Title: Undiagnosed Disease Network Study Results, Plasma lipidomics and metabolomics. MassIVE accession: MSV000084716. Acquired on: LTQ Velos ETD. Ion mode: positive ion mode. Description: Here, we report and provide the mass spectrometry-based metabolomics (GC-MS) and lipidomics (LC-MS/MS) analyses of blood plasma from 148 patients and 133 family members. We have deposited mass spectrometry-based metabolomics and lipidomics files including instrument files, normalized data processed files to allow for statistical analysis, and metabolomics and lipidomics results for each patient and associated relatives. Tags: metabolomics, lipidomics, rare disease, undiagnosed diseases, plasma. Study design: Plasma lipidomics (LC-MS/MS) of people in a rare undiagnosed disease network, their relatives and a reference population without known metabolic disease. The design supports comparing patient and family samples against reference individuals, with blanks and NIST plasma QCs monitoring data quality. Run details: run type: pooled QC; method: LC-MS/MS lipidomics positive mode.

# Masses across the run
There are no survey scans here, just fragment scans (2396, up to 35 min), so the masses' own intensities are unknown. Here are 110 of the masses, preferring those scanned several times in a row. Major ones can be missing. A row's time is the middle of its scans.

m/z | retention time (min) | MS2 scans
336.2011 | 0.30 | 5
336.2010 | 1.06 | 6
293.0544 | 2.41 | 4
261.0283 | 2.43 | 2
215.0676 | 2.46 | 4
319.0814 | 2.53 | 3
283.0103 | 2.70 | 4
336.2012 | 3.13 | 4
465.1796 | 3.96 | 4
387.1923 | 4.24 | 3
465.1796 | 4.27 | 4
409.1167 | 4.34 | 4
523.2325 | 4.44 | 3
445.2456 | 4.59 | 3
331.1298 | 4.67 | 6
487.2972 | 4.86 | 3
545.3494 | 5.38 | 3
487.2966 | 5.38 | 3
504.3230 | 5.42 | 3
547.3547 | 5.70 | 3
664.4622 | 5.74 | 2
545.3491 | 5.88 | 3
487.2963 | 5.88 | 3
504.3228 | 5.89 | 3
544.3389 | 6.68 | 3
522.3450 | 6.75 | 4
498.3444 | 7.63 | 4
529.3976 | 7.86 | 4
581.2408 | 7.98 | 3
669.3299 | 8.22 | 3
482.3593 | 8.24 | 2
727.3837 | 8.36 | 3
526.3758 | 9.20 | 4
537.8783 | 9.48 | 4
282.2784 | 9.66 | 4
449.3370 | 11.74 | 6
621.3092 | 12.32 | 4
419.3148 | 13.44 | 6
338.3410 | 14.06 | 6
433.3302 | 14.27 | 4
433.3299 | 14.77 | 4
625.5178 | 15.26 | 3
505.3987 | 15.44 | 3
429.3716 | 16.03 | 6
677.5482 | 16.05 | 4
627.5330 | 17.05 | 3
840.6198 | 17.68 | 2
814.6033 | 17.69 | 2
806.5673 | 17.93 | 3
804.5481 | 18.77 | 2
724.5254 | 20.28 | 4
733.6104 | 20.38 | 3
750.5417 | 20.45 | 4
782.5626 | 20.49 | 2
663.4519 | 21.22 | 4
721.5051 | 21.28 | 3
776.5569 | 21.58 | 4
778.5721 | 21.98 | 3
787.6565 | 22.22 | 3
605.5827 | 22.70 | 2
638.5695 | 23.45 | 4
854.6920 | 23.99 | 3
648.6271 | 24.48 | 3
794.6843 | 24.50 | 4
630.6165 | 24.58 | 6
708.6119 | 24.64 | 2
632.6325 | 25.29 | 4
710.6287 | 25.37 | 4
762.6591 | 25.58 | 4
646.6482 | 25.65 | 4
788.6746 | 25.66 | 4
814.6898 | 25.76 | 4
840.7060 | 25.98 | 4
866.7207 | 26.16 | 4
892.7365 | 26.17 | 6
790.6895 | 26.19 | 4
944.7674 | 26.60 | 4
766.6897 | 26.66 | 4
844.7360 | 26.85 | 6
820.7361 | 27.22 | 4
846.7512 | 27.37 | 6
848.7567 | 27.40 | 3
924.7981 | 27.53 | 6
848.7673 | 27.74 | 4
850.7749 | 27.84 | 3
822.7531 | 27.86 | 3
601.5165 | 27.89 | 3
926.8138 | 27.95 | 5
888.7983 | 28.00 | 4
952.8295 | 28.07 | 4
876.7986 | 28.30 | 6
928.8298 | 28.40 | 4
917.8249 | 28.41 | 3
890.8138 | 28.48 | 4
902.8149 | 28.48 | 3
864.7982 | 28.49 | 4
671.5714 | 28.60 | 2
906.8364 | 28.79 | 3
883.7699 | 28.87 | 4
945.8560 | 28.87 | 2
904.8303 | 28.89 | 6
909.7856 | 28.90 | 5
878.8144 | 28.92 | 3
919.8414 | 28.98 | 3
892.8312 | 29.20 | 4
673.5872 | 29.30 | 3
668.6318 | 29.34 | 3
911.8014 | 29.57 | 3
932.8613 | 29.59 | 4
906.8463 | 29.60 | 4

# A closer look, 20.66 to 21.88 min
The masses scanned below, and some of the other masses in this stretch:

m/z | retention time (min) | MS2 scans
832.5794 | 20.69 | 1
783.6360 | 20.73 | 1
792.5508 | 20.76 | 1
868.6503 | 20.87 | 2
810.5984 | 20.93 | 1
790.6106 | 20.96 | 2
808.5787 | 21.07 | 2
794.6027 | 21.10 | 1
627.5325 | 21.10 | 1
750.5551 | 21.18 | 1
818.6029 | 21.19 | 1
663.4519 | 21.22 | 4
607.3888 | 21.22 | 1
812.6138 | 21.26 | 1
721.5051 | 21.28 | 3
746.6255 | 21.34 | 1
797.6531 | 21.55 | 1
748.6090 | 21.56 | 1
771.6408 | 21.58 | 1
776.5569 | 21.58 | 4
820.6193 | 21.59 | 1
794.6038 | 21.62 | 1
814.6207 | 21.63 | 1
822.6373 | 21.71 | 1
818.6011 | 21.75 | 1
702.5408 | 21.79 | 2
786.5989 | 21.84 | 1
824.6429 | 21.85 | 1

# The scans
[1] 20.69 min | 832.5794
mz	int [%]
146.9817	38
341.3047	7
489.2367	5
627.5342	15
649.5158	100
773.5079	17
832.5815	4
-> A weak lead: PC 38:4, C46H84NO8P, [M+Na]+. Estimated probability 0.50.
Annotated peaks: 832.5815: C46H84NNaO8P+ (precursor); 773.5079: C43H75NaO8P+ (loss of C3H9N); 627.5342: C41H71O4+; 489.2367: C25H39NaO6P+; 341.3047: C21H41O3+; 146.9817: C2H5NaO4P+

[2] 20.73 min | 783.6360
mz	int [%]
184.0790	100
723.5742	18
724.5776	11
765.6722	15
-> The ion is C45H88N2O6P+. A better scan would help confirm this. Much of the strong signal is not assigned to this ion.

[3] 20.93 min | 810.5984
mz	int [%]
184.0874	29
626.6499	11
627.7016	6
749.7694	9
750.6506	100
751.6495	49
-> Ion formula probably C46H85NO8P+. A better scan would help confirm this. Much of the strong signal is not assigned to this ion.

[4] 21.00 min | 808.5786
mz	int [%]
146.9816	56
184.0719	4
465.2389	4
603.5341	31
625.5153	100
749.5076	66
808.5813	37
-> Ion formula probably C44H84NNaO8P+. Estimated probability 0.64. Class: Glycerophospholipids.
Annotated peaks: 808.5813: C44H84NNaO8P+ (precursor); 749.5076: C41H75NaO8P+ (loss of C3H9N); 465.2389: C23H39NaO6P+; 146.9816: C2H5NaO4P+

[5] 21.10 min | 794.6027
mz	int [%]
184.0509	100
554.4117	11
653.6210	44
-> A weak lead: PC O-38:5, C46H84NO7P, [M+H]+. A better scan would help confirm this. Estimated probability 0.66.
Annotated peaks: 653.6210: C45H81O2+ (loss of CH4NO5P)

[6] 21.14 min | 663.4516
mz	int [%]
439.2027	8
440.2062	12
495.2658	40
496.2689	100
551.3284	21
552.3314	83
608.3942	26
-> [M+H]+ of C42H63O4P, probably Tris(2,4-di-tert-butylphenyl)phosphate, CC(C)(C)c1ccc(OP(=O)(Oc2ccc(C(C)(C)C)cc2C(C)(C)C)Oc2ccc(C(C)(C)C)cc2C(C)(C)C)c(C(C)(C)C)c1.

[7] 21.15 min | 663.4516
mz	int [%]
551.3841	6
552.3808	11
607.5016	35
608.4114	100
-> [M+H]+ of C42H63O4P, probably Tris(2,4-di-tert-butylphenyl)phosphate, CC(C)(C)c1ccc(OP(=O)(Oc2ccc(C(C)(C)C)cc2C(C)(C)C)Oc2ccc(C(C)(C)C)cc2C(C)(C)C)c(C(C)(C)C)c1. Estimated probability 0.78. Class: Organic phosphoric acids and derivatives. A better scan would help confirm this.
Ranked candidates for C42H63O4P [M+H]+: Tris(2,4-di-tert-butylphenyl)phosphate, CC(C)(C)c1ccc(OP(=O)(Oc2ccc(C(C)(C)C)cc2C(C)(C)C)Oc2ccc(C(C)(C)C)cc2C(C)(C)C)c(C(C)(C)C)c1: 0.78; not listed: 0.22

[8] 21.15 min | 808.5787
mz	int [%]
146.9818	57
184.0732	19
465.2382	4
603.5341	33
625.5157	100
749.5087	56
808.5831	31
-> Ion formula probably C44H84NNaO8P+. Estimated probability 0.64. Class: Glycerophospholipids.
Annotated peaks: 808.5831: C44H84NNaO8P+ (precursor); 749.5087: C41H75NaO8P+ (loss of C3H9N); 603.5341: C39H71O4+; 146.9818: C2H5NaO4P+

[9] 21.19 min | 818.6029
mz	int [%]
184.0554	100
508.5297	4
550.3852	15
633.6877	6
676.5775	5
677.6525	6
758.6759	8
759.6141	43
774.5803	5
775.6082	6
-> Ion formula probably C48H85NO7P+. A better scan would help confirm this. Much of the strong signal is not assigned to this ion.

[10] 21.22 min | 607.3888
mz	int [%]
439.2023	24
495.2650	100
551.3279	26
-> C38H56O4P+; most likely C38H55O4P as [M+H]+. No structure assigned. Estimated probability 0.88. Class: Organic phosphoric acids and derivatives.
Annotated peaks: 551.3279: C34H48O4P+ (loss of C4H8); 495.2650: C30H40O4P+ (loss of C8H16); 439.2023: C26H32O4P+ (loss of C12H24)
Ranked candidates for C38H55O4P [M+H]+: CC(C)(C)c1ccc(OP(=O)(Oc2ccc(C(C)(C)C)cc2C(C)(C)C)Oc2ccc(C(C)(C)C)cc2C(C)(C)C)cc1 (in silico): 0.16; (2-tert-butylphenyl) bis(2,4-ditert-butylphenyl) phosphate, CC(C)(C)c1ccc(OP(=O)(Oc2ccccc2C(C)(C)C)Oc2ccc(C(C)(C)C)cc2C(C)(C)C)c(C(C)(C)C)c1: 0.04; not listed: 0.80

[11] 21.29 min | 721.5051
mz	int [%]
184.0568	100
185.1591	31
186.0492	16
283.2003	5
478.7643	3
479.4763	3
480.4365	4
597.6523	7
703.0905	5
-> Ion formula probably C38H73O12+. A better scan would help confirm this. Estimated probability 0.64.

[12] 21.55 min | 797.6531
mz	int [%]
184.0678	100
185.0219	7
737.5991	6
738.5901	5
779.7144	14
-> Ion formula probably C46H90N2O6P+. A better scan would help confirm this.

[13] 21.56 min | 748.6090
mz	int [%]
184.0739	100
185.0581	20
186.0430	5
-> Ion formula probably C42H85NO7P+. The selected precursor is its M+2 isotope peak. Estimated probability 0.56.

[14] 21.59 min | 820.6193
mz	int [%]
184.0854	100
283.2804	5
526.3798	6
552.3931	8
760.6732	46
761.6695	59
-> Ion formula probably C48H87NO7P+. A better scan would help confirm this.

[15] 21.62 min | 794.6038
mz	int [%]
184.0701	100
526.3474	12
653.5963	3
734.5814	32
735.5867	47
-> Ion formula probably C46H85NO7P+.

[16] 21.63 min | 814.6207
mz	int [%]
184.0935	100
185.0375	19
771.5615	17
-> Ion formula probably C46H87NO8P+. The selected precursor is its M+2 isotope peak.

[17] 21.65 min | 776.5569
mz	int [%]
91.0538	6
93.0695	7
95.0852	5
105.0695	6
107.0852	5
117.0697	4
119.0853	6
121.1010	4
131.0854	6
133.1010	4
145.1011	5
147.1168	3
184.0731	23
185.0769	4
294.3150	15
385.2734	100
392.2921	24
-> The ion is C45H79NO7P+. Estimated probability 1.00. Class: Glycerophospholipids.
Annotated peaks: 392.2921: C20H43NO4P+; 385.2734: C25H37O3+; 294.3150: C20H40N+; 184.0731: C5H15NO4P+; 145.1011: C11H13+; 133.1010: C10H13+; 131.0854: C10H11+; 121.1010: C9H13+; 119.0853: C9H11+; 117.0697: C9H9+; 107.0852: C8H11+; 105.0695: C8H9+; 95.0852: C7H11+; 93.0695: C7H9+; 91.0538: C7H7+

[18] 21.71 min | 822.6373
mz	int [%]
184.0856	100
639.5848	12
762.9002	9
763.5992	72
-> Ion formula probably C48H89NO7P+. A better scan would help confirm this. Estimated probability 0.71.
Annotated peaks: 763.5992: C46H84O6P+ (loss of C2H5NO)

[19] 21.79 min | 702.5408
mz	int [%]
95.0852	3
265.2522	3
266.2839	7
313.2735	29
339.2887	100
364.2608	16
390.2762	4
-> C39H77NO7P+; most likely C39H76NO7P as [M+H]+. No structure assigned. Estimated probability 0.98. Class: Glycerophospholipids.
Annotated peaks: 390.2762: C20H41NO4P+; 364.2608: C18H39NO4P+; 339.2887: C21H39O3+; 313.2735: C19H37O3+; 266.2839: C18H36N+

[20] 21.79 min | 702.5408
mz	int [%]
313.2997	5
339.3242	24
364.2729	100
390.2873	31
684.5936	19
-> Ion formula probably C39H77NO7P+. A better scan would help confirm this. Estimated probability 0.70.
Annotated peaks: 339.3242: C22H43O2+

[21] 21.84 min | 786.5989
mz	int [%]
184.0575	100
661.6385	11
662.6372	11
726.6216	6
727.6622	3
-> Ion formula probably C44H85NO8P+.

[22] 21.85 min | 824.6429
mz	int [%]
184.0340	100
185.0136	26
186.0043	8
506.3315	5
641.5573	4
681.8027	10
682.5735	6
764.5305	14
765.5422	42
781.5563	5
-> Ion formula probably C48H89NO7P+. The selected precursor is its M+2 isotope peak.

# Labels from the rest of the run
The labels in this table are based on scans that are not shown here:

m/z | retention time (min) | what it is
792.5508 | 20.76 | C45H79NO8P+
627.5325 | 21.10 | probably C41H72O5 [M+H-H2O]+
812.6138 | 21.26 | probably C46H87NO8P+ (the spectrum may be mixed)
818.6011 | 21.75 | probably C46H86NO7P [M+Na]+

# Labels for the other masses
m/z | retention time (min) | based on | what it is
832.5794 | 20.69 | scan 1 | tentatively PC 38:4, C46H84NO8P [M+Na]+
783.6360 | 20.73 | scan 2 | probably C45H88N2O6P+ (the spectrum may be mixed)
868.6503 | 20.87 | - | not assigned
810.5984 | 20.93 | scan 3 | tentatively C46H85NO8P+ (the spectrum may be mixed)
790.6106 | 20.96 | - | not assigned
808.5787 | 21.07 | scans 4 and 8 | tentatively C44H84NNaO8P+
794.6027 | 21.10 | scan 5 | tentatively PC O-38:5, C46H84NO7P [M+H]+
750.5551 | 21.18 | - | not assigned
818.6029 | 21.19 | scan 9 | tentatively C48H85NO7P+ (the spectrum may be mixed)
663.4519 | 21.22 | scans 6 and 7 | likely Tris(2,4-di-tert-butylphenyl)phosphate, C42H63O4P [M+H]+, usually a lab contaminant
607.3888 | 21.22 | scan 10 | probably C38H55O4P [M+H]+
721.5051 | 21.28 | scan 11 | tentatively C38H73O12+
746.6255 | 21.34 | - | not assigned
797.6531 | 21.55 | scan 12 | tentatively C46H90N2O6P+
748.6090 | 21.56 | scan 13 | perhaps an isotope peak of C42H85NO7P+
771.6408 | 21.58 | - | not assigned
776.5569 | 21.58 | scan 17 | C45H79NO7P+
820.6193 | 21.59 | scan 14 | tentatively C48H87NO7P+
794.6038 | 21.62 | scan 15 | tentatively C46H85NO7P+
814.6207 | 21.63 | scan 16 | perhaps an isotope peak of C46H87NO8P+
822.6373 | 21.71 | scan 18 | tentatively C48H89NO7P+
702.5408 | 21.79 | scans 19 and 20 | probably C39H76NO7P [M+H]+
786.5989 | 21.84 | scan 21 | tentatively C44H85NO8P+
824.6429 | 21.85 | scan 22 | perhaps an isotope peak of C48H89NO7P+